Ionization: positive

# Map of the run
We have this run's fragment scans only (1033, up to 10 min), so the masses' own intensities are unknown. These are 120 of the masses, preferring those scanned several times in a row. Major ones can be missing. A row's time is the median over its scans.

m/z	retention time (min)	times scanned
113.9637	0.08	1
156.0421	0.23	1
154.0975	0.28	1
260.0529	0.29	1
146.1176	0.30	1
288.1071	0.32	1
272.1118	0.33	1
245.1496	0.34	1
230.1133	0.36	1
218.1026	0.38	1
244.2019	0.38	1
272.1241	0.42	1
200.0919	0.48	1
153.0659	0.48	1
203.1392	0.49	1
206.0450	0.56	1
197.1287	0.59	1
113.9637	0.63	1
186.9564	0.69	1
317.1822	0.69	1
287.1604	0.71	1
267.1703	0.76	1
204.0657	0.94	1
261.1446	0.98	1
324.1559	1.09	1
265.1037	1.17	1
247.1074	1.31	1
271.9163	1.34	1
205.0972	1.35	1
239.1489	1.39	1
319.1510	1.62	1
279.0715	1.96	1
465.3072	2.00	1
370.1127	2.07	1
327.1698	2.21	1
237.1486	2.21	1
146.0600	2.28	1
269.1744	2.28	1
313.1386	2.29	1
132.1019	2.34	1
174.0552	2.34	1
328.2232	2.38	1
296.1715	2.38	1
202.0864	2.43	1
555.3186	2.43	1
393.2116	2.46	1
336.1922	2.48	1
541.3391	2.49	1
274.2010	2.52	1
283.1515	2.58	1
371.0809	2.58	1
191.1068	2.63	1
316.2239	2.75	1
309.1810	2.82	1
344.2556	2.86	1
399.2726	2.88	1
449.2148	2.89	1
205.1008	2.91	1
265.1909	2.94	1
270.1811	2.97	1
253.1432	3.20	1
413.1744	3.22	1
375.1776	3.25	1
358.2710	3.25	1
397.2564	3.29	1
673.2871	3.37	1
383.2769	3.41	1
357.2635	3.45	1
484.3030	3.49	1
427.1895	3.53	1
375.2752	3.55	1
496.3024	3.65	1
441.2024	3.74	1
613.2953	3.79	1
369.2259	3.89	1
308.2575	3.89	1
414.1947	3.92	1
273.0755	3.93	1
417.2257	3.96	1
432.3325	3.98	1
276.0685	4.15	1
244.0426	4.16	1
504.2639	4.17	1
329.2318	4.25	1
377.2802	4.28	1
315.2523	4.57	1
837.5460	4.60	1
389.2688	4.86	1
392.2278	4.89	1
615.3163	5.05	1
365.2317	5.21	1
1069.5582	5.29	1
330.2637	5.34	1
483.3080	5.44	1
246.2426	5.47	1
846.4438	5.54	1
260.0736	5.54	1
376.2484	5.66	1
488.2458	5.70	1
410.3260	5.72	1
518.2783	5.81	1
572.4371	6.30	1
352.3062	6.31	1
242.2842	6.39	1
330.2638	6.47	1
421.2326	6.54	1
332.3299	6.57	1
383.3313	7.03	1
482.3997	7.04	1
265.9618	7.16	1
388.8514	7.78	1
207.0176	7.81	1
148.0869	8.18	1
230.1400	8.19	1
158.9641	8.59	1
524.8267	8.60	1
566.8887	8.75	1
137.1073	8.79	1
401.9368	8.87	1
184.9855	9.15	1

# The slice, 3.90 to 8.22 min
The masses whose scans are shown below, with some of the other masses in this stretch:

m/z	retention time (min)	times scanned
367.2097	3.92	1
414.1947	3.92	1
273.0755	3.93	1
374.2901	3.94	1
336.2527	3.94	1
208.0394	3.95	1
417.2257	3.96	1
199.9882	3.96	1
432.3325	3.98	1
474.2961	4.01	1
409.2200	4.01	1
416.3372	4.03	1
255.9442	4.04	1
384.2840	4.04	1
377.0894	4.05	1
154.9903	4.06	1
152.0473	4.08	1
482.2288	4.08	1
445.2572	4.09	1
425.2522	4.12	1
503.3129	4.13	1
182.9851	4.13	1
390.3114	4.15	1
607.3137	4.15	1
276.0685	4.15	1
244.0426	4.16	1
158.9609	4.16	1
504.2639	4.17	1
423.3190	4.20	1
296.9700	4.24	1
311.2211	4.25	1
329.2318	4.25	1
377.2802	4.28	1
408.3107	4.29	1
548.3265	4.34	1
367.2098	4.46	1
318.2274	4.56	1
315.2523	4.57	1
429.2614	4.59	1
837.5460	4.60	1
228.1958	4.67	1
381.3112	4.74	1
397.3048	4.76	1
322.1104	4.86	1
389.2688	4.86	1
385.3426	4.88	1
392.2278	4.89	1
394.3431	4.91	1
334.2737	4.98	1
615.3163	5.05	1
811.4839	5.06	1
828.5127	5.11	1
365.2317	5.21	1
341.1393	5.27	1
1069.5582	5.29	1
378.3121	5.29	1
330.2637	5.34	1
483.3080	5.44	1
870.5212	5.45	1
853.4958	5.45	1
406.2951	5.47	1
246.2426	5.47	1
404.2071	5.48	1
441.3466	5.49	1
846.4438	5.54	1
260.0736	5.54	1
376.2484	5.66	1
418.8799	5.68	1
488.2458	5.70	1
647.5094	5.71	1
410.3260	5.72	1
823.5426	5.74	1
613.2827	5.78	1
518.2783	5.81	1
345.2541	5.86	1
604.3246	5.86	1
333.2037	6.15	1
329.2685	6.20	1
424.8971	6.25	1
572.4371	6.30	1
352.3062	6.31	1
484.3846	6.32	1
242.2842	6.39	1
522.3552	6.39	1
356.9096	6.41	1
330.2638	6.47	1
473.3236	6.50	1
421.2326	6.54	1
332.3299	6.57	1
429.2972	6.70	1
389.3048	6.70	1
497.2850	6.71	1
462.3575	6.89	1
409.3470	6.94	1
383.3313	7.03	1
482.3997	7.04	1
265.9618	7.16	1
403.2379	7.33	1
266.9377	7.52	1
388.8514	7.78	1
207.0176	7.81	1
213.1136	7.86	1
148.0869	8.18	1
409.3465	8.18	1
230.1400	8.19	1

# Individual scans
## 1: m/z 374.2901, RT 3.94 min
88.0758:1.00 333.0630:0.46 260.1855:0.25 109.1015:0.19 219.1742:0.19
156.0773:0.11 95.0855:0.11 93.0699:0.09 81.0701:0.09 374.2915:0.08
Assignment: C20H40NO5+; most likely C20H39NO5 as [M+H]+. No structure assigned. This scan alone may not settle the call. Estimated probability 0.79.
Fragment ions:
- 81.0701 = C6H9+
- 88.0758 = C4H10NO+
- 93.0699 = C7H9+
- 95.0855 = C7H11+
- 109.1015 = C8H13+
- 260.1855 = C13H26NO4+ (loss of C7H14O)
- 374.2915 = C20H40NO5+ precursor

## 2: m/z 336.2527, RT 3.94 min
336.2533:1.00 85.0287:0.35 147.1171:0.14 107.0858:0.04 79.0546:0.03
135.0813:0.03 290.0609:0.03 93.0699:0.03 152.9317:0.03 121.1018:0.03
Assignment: Tentative composition C20H34NO3+. Estimated probability 0.70.
Fragment ions:
- 79.0546 = C6H7+
- 85.0287 = C4H5O2+
- 93.0699 = C7H9+
- 107.0858 = C8H11+
- 121.1018 = C9H13+
- 135.0813 = C9H11O+
- 147.1171 = C11H15+ (loss of C9H19NO3)
- 336.2533 = C20H34NO3+ precursor

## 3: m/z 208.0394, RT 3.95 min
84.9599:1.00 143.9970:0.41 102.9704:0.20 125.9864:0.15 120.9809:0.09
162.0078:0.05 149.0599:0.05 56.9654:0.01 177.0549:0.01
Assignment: Reads as calcium adduct ion (CaC7H10N3O2+). Estimated probability 0.80.

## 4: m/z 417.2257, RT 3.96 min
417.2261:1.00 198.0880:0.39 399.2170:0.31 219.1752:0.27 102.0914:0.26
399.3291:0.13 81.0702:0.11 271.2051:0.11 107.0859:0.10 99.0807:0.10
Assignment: Tentative composition C22H34NaO6+. This scan alone may not settle the call. Estimated probability 0.75.
Fragment ions:
- 81.0702 = C6H9+
- 99.0807 = C6H11O+
- 107.0859 = C8H11+
- 198.0880 = C10H14O4+•
- 219.1752 = C15H23O+ (loss of C7H11NaO5)
- 271.2051 = C19H27O+ (loss of C3H7NaO5)
- 417.2261 = C22H34NaO6+ precursor

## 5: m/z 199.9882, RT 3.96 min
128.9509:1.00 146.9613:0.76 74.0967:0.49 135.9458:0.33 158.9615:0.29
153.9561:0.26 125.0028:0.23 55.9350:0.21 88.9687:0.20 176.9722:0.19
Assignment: Reads as inorganic or metal-containing ion. Estimated probability 0.80.

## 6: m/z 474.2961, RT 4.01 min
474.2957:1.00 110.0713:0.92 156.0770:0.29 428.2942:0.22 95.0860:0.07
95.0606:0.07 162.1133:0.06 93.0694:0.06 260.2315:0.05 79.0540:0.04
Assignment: C24H41N3NaO5+; most likely C24H41N3O5 as [M+Na]+. No structure assigned. Another ion of the same compound would help confirm this. Estimated probability 0.76.
Fragment ions:
- 79.0540 = C6H7+
- 93.0694 = C7H9+
- 95.0606 = C5H7N2+
- 95.0860 = C7H11+
- 110.0713 = C5H8N3+
- 156.0770 = C6H10N3O2+
- 162.1133 = C7H16NO3+
- 474.2957 = C24H41N3NaO5+ precursor

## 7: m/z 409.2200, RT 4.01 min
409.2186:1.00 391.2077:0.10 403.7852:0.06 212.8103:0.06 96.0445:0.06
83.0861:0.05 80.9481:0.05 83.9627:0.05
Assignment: Tentative composition C20H34NaO7+. This scan alone may not settle the call.

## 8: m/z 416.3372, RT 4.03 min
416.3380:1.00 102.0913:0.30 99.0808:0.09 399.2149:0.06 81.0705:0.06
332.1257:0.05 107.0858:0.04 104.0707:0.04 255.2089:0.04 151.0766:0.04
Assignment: Tentative composition C23H46NO5+. Estimated probability 0.55.
Fragment ions:
- 81.0705 = C6H9+
- 99.0808 = C6H11O+
- 102.0913 = C5H12NO+
- 104.0707 = C4H10NO2+
- 107.0858 = C8H11+
- 416.3380 = C23H46NO5+ precursor

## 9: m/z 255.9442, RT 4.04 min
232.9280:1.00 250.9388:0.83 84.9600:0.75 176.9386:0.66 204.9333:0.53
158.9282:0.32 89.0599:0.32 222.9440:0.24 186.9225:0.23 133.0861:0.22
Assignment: Reads as inorganic or metal-containing ion. Estimated probability 0.80.

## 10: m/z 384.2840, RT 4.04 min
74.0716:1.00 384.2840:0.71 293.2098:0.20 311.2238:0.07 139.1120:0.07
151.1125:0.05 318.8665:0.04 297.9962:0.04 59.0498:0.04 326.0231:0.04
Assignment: C20H38N3O4+; most likely C20H37N3O4 as [M+H]+. No structure assigned. Estimated probability 0.70.
Fragment ions:
- 139.1120 = C9H15O+
- 151.1125 = C10H15O+
- 293.2098 = C16H27N3O2+•
- 384.2840 = C20H38N3O4+ precursor

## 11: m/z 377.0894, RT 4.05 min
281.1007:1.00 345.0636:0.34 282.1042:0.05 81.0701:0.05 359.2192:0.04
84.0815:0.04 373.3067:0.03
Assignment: C14H18N4NaO5S+; most likely C14H18N4O5S as [M+Na]+. No structure assigned. Another ion of the same compound would help confirm this. Estimated probability 0.90.
Fragment ions:
- 81.0701 = C6H9+
- 281.1007 = C13H14N4NaO2+ (loss of CH4O3S)
- 345.0636 = C13H14N4NaO4S+ (loss of CH4O)

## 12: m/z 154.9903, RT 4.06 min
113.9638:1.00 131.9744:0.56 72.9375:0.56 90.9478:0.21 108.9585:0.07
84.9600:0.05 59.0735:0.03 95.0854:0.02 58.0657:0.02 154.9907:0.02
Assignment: Reads as inorganic or metal-containing ion. Estimated probability 0.80.

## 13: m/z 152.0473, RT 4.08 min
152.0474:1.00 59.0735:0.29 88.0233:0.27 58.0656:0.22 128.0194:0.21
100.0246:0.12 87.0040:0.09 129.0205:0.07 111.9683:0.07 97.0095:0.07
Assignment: The ion is C6H11KNO+. Another ion of the same compound would help confirm this.

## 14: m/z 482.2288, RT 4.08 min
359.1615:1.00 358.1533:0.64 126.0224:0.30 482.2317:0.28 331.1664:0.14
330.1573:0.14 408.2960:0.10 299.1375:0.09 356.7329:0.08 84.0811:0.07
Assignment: C26H32N3O6+; most likely C26H31N3O6 as [M+H]+. No structure assigned. This scan alone may not settle the call. Estimated probability 0.72.
Fragment ions:
- 84.0811 = C5H10N+
- 330.1573 = C18H22N2O4+•
- 331.1664 = C18H23N2O4+ (loss of C8H9NO2)
- 358.1533 = C19H22N2O5+•
- 359.1615 = C19H23N2O5+ (loss of C7H9NO)
- 482.2317 = C26H32N3O6+ precursor

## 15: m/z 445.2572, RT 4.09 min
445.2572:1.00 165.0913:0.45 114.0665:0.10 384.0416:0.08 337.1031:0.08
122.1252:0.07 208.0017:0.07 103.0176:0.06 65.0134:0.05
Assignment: Tentative composition C24H38NaO6+. This scan alone may not settle the call. Estimated probability 0.76.
Fragment ions:
- 165.0913 = C10H13O2+
- 445.2572 = C24H38NaO6+ precursor

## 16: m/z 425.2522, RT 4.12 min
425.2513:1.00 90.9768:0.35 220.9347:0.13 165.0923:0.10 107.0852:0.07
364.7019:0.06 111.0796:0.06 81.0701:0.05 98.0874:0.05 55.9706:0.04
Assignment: By mass alone: 107.0852 C8H11+, 81.0701 C6H9+. No confident formula. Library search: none.

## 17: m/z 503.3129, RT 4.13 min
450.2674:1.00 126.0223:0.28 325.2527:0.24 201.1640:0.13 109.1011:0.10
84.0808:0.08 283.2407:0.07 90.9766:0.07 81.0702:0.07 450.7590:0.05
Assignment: Likely CC(CC(=O)NCCS(=O)(=O)O)C1CCC2C3C(O)CC4CC(O)CCC4(C)C3CCC12C or a close isomer (C25H43NO6S, [M+NH4]+). Estimated probability 0.88. Class: Steroids and steroid derivatives.
Candidates for C25H43NO6S [M+NH4]+, with the chance of each:
- CC(CC(=O)NCCS(=O)(=O)O)C1CCC2C3C(O)CC4CC(O)CCC4(C)C3CCC12C (0.46)
- CC(CC(=O)NCCS(=O)(=O)O)C1CCC2C1C(C)CC1C2C(O)CC2CC(O)CCC21C (0.11)
- CC12CCC(O)CC1CCC1C2CC(O)C2(C)C(CCCC(=O)NCCS(=O)(=O)O)CCC12 (0.05)
- not listed (0.38)
Fragment ions:
- 81.0702 = C6H9+
- 84.0808 = C5H10N+
- 109.1011 = C8H13+
- 126.0223 = C2H8NO3S+
- 201.1640 = C15H21+
- 325.2527 = C23H33O+
- 450.2674 = C25H40NO4S+ (loss of 2 H2O + NH3)

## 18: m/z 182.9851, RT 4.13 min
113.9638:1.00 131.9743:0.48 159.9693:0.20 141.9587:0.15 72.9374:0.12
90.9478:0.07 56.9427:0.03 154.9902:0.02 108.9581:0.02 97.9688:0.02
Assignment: Reads as inorganic or metal-containing ion. Estimated probability 0.80.

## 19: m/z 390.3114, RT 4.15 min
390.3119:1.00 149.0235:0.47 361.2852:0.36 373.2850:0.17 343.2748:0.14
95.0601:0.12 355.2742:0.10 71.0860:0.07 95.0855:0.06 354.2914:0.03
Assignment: Losses from the precursor: NH3 to 373.2850, H2O + NH3 to 355.2742. By mass alone: 95.0855 C7H11+, 95.0601 C5H7N2+, 71.0860 C5H11+. No confident formula. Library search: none.

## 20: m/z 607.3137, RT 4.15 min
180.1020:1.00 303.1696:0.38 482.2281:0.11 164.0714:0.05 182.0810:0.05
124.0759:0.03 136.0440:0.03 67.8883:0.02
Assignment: C33H43N4O7+; most likely C33H42N4O7 as [M+H]+. No structure assigned. Estimated probability 0.81. Class: Tetrapyrroles and derivatives.
Fragment ions:
- 164.0714 = C9H10NO2+
- 180.1020 = C10H14NO2+
- 182.0810 = C9H12NO3+
- 303.1696 = C17H23N2O3+
- 482.2281 = C26H32N3O6+ (loss of C7H11NO)

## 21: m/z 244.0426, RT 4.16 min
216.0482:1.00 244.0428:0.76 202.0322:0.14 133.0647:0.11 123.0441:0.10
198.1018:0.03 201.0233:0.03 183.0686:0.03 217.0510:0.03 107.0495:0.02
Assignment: Tentative composition C13H10NO2S+. Estimated probability 0.78.
Fragment ions:
- 123.0441 = C7H7O2+ (loss of C6H3NS)
- 202.0322 = C11H8NOS+ (loss of C2H2O)
- 216.0482 = C12H10NOS+ (loss of CO)
- 244.0428 = C13H10NO2S+ precursor

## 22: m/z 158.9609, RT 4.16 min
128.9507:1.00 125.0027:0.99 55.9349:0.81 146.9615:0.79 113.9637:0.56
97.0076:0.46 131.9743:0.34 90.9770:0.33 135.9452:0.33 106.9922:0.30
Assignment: Reads as inorganic or metal-containing ion. Estimated probability 0.80.

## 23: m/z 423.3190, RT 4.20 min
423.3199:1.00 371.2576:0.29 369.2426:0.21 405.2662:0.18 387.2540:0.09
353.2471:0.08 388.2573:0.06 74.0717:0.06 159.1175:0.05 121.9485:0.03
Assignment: The ion is C22H44N2NaO4+. Another ion of the same compound would help confirm this.

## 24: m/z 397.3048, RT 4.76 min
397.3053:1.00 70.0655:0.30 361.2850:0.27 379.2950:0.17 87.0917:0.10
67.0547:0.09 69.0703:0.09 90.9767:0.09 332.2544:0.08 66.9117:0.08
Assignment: The ion is C22H41N2O4+. Estimated probability 0.99.
Fragment ions:
- 67.0547 = C5H7+
- 69.0703 = C5H9+
- 70.0655 = C4H8N+
- 87.0917 = C4H11N2+
- 361.2850 = C22H37N2O2+ (loss of 2 H2O)
- 379.2950 = C22H39N2O3+ (loss of H2O)
- 397.3053 = C22H41N2O4+ precursor

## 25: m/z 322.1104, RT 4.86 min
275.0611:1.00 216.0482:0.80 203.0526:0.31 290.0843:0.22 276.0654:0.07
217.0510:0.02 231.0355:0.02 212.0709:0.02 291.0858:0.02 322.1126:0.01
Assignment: Level 4: C16H19NO4S | [M+H]+.
Fragment ions:
- 203.0526 = C12H11OS+ (loss of C4H9NO3)
- 216.0482 = C12H10NOS+ (loss of C4H10O3)
- 275.0611 = C14H13NO3S+•
- 290.0843 = C15H16NO3S+ (loss of CH4O)
- 322.1126 = C16H20NO4S+ precursor

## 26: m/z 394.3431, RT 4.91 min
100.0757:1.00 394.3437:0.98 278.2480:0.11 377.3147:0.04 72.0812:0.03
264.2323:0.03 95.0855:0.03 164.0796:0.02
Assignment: C23H44N3O2+; most likely C23H43N3O2 as [M+H]+. No structure assigned. Estimated probability 0.98.
Candidates for C23H43N3O2 [M+H]+, with the chance of each:
- CCCCCC=CCC=CCCCC(=O)NCCCCNCCCNC(C)=O (in silico) (0.15)
- not listed (0.85)
Fragment ions:
- 100.0757 = C5H10NO+
- 278.2480 = C18H32NO+ (loss of C5H12N2O)
- 394.3437 = C23H44N3O2+ precursor

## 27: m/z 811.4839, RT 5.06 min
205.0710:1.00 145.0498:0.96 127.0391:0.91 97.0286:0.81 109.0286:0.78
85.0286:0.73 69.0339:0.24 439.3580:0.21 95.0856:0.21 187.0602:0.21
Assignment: C43H71O14+; most likely C43H70O14 as [M+H]+. No structure assigned. Estimated probability 0.99. Class: Prenol lipids.
Fragment ions:
- 69.0339 = C4H5O+
- 85.0286 = C4H5O2+
- 95.0856 = C7H11+
- 97.0286 = C5H5O2+
- 109.0286 = C6H5O2+
- 127.0391 = C6H7O3+
- 145.0498 = C6H9O4+
- 187.0602 = C8H11O5+
- 205.0710 = C8H13O6+
- 439.3580 = C30H47O2+

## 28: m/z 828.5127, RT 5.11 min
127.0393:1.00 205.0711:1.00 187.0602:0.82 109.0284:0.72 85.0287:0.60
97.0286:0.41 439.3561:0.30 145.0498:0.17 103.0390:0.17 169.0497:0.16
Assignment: Elutes with scan 27, and the two masses fit one molecule, C43H70O14, as [M+H]+ there and [M+NH4]+ here. That would make the ion C43H74NO14+.
Fragment ions:
- 85.0287 = C4H5O2+
- 97.0286 = C5H5O2+
- 103.0390 = C4H7O3+
- 109.0284 = C6H5O2+
- 127.0393 = C6H7O3+
- 145.0498 = C6H9O4+
- 169.0497 = C8H9O4+
- 187.0602 = C8H11O5+
- 205.0711 = C8H13O6+
- 439.3561 = C30H47O2+

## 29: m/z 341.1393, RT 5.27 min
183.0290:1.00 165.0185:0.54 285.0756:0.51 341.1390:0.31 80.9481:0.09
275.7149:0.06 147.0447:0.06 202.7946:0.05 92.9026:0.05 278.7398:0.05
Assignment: Likely 6-Prenylnaringenin, CC(C)=CCc1c(O)cc2c(c1O)C(=O)CC(c1ccc(O)cc1)O2 or a close isomer (C20H20O5, [M+H]+). Estimated probability 0.88. Class: Flavonoids.
Fragment ions:
- 147.0447 = C9H7O2+ (loss of C11H14O3)
- 165.0185 = C8H5O4+ (loss of C12H16O)
- 183.0290 = C8H7O5+ (loss of C12H14)
- 285.0756 = C16H13O5+ (loss of C4H8)
- 341.1390 = C20H21O5+ precursor

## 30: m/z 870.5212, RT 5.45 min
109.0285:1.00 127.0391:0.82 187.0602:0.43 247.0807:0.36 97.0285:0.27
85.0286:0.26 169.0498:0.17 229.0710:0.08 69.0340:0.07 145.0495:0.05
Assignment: C45H76NO15+; most likely C45H72O15 as [M+NH4]+. No structure assigned. Estimated probability 0.91. Class: Prenol lipids.
Fragment ions:
- 69.0340 = C4H5O+
- 85.0286 = C4H5O2+
- 97.0285 = C5H5O2+
- 109.0285 = C6H5O2+
- 127.0391 = C6H7O3+
- 145.0495 = C6H9O4+
- 169.0498 = C8H9O4+
- 187.0602 = C8H11O5+
- 229.0710 = C10H13O6+
- 247.0807 = C10H15O7+

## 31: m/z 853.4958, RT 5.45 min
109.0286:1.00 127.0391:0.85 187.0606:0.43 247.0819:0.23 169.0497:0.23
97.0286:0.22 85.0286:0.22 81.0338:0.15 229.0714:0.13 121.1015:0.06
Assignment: Appears at about the same time as scan 30, and the two masses fit one molecule, C45H72O15, as [M+NH4]+ there and [M+H]+ here. That would make the ion C45H73O15+.
Fragment ions:
- 81.0338 = C5H5O+
- 85.0286 = C4H5O2+
- 97.0286 = C5H5O2+
- 109.0286 = C6H5O2+
- 121.1015 = C9H13+
- 127.0391 = C6H7O3+
- 169.0497 = C8H9O4+
- 187.0606 = C8H11O5+
- 229.0714 = C10H13O6+
- 247.0819 = C10H15O7+

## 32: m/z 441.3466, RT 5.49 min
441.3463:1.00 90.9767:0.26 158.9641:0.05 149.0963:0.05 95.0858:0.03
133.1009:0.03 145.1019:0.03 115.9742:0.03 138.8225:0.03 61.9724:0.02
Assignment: Tentative composition C26H46N2NaO2+. Another ion of the same compound would help confirm this.

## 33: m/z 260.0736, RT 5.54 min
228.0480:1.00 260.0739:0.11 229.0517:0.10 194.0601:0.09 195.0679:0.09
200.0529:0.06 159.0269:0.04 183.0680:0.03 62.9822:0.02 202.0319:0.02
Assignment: C14H14NO2S+; most likely C14H13NO2S as [M+H]+. No structure assigned. Estimated probability 0.83.
Candidates for C14H13NO2S [M+H]+, with the chance of each:
- COC(=O)C1=CSC(C)c2c1[nH]c1ccccc21 (0.12)
- not listed (0.88)
Fragment ions:
- 194.0601 = C13H8NO+
- 200.0529 = C12H10NS+ (loss of C2H4O2)
- 228.0480 = C13H10NOS+ (loss of CH4O)
- 260.0739 = C14H14NO2S+ precursor

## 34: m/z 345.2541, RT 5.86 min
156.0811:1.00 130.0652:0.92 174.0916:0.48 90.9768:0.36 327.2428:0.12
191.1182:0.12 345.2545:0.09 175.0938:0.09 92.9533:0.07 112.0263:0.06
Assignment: C21H33N2O2+; most likely C21H32N2O2 as [M+H]+. No structure assigned. Estimated probability 0.95. Class: Indoles and derivatives.
Candidates for C21H32N2O2 [M+H]+, with the chance of each:
- CCCCCCCCCC(=O)NC(CO)Cc1c[nH]c2ccccc12 (in silico) (0.21)
- not listed (0.79)
Fragment ions:
- 130.0652 = C9H8N+
- 156.0811 = C11H10N+ (loss of C10H23NO2)
- 174.0916 = C11H12NO+ (loss of C10H21NO)
- 191.1182 = C11H15N2O+ (loss of C10H18O)
- 327.2428 = C21H31N2O+ (loss of H2O)
- 345.2545 = C21H33N2O2+ precursor

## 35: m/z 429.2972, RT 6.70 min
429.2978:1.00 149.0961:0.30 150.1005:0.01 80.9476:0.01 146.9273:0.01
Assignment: The ion is C25H42NaO4+. Another ion of the same compound would help confirm this. Estimated probability 0.97.
Fragment ions:
- 149.0961 = C10H13O+
- 429.2978 = C25H42NaO4+ precursor

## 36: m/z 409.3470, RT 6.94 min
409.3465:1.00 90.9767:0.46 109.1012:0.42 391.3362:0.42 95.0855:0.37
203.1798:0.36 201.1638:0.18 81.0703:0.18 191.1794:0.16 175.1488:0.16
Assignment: Tentative composition C29H45O+. Another ion of the same compound would help confirm this. Estimated probability 0.82.
Fragment ions:
- 81.0703 = C6H9+
- 95.0855 = C7H11+
- 109.1012 = C8H13+
- 175.1488 = C13H19+
- 191.1794 = C14H23+
- 201.1638 = C15H21+
- 203.1798 = C15H23+
- 391.3362 = C29H43+ (loss of H2O)
- 409.3465 = C29H45O+ precursor

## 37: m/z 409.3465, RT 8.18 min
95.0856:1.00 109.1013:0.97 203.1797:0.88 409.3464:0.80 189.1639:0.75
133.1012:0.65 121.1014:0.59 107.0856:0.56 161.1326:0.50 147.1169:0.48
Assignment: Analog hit: Beta-Boswellic acid | CC1CCC2(C)CCC3(C)C(=CCC4C5(C)CCC(O)C(C)(C(=O)O)C5CCC43C)C2C1C | [M+H-H2O]+ | delta -30.0106 | -CH2O. Ion formula C29H45O+. The scaffold is a hypothesis.
Fragment ions:
- 95.0856 = C7H11+
- 107.0856 = C8H11+
- 109.1013 = C8H13+
- 121.1014 = C9H13+
- 133.1012 = C10H13+
- 147.1169 = C11H15+
- 161.1326 = C12H17+
- 189.1639 = C14H21+
- 203.1797 = C15H23+
- 409.3464 = C29H45O+ precursor

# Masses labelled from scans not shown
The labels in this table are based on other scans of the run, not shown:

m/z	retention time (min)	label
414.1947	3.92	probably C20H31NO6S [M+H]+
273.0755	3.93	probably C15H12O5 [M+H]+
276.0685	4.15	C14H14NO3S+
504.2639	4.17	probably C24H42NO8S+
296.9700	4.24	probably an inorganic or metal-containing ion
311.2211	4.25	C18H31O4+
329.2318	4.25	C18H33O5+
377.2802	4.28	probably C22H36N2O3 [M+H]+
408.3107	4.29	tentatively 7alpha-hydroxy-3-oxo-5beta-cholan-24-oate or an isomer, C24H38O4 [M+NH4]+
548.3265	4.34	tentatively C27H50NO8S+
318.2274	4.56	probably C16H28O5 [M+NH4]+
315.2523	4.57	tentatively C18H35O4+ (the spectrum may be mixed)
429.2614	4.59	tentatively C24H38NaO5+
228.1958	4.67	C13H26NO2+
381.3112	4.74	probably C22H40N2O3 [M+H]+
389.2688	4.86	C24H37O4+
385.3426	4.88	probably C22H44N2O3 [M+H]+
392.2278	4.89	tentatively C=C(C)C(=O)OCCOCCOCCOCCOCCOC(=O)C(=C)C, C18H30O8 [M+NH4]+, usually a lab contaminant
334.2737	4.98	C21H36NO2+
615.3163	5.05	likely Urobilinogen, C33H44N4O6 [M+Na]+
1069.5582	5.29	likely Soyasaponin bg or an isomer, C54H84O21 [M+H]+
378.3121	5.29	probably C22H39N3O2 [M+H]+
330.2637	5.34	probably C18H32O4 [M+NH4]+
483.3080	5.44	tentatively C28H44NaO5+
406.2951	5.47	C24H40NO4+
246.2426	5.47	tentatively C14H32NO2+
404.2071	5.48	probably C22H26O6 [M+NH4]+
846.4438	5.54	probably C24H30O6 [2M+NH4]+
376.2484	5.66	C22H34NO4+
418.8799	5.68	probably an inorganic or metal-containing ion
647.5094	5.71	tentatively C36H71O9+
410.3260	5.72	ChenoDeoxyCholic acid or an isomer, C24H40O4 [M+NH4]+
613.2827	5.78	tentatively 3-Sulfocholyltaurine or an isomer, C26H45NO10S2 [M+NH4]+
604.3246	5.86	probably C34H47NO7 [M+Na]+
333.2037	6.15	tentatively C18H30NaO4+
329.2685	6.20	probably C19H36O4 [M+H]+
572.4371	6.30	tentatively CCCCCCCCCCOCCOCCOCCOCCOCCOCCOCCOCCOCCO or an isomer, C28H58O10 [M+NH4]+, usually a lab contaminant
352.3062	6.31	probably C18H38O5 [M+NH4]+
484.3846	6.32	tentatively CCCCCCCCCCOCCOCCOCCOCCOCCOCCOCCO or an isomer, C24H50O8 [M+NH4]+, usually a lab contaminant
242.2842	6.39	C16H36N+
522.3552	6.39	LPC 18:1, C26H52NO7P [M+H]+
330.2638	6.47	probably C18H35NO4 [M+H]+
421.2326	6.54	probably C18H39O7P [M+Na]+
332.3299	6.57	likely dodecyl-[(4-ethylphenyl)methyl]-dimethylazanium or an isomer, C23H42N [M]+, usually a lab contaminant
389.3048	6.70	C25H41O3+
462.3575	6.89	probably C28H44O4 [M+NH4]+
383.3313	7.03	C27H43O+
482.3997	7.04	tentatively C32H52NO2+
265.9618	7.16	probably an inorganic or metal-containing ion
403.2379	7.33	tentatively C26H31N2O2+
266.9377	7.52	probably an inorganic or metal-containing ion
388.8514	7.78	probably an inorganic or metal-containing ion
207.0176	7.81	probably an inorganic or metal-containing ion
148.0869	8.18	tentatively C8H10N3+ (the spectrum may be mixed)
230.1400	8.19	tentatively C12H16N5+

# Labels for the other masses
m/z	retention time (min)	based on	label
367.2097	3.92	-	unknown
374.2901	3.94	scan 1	probably C20H39NO5 [M+H]+
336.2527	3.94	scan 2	tentatively C20H34NO3+
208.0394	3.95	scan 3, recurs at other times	probably a calcium adduct ion (perhaps background, or a peak's tail)
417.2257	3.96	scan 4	tentatively C22H34NaO6+
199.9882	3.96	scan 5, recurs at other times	probably an inorganic or metal-containing ion (perhaps background, or a peak's tail)
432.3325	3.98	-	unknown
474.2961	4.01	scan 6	probably C24H41N3O5 [M+Na]+
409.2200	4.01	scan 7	tentatively C20H34NaO7+
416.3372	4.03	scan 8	tentatively C23H46NO5+
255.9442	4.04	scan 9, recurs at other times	probably an inorganic or metal-containing ion (perhaps background, or a peak's tail)
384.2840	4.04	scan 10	probably C20H37N3O4 [M+H]+
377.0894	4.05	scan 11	probably C14H18N4O5S [M+Na]+
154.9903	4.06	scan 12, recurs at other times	probably an inorganic or metal-containing ion (perhaps background, or a peak's tail)
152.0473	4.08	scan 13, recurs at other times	probably C6H11KNO+ (perhaps background, or a peak's tail)
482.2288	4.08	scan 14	probably C26H31N3O6 [M+H]+
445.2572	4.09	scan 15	tentatively C24H38NaO6+
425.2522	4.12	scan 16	unknown
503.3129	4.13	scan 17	likely CC(CC(=O)NCCS(=O)(=O)O)C1CCC2C3C(O)CC4CC(O)CCC4(C)C3CCC12C or an isomer, C25H43NO6S [M+NH4]+
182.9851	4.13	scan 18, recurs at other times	probably an inorganic or metal-containing ion (perhaps background, or a peak's tail)
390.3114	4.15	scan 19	unknown
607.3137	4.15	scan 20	probably C33H42N4O7 [M+H]+
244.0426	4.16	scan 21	tentatively C13H10NO2S+
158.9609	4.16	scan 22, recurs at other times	probably an inorganic or metal-containing ion (perhaps background, or a peak's tail)
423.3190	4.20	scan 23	probably C22H44N2NaO4+
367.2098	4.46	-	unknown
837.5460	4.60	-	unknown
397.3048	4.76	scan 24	C22H41N2O4+
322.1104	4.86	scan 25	probably C16H19NO4S [M+H]+
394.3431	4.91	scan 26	probably C23H43N3O2 [M+H]+
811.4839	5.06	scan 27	probably C43H70O14 [M+H]+
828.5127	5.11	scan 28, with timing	probably [M+NH4]+ of the molecule that gives 811.4839 (C43H70O14)
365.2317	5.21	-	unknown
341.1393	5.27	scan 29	likely 6-Prenylnaringenin or an isomer, C20H20O5 [M+H]+
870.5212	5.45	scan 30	probably C45H72O15 [M+NH4]+
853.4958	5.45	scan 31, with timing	probably [M+H]+ of the molecule that gives 870.5212 (C45H72O15)
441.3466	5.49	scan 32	tentatively C26H46N2NaO2+
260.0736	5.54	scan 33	probably C14H13NO2S [M+H]+
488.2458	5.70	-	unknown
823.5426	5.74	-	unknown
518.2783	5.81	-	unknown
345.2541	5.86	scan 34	probably C21H32N2O2 [M+H]+
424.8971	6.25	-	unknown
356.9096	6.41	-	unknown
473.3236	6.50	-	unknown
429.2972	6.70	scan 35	probably C25H42NaO4+
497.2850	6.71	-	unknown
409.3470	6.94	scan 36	tentatively C29H45O+
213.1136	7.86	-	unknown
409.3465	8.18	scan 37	C29H45O+

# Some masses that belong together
- At 5.06 min, 2 masses probably come from one molecule, C43H70O14: 811.4839 [M+H]+ and 828.5127 [M+NH4]+.
- At 5.45 min, 2 masses probably come from one molecule, C45H72O15: 870.5212 [M+NH4]+ and 853.4958 [M+H]+.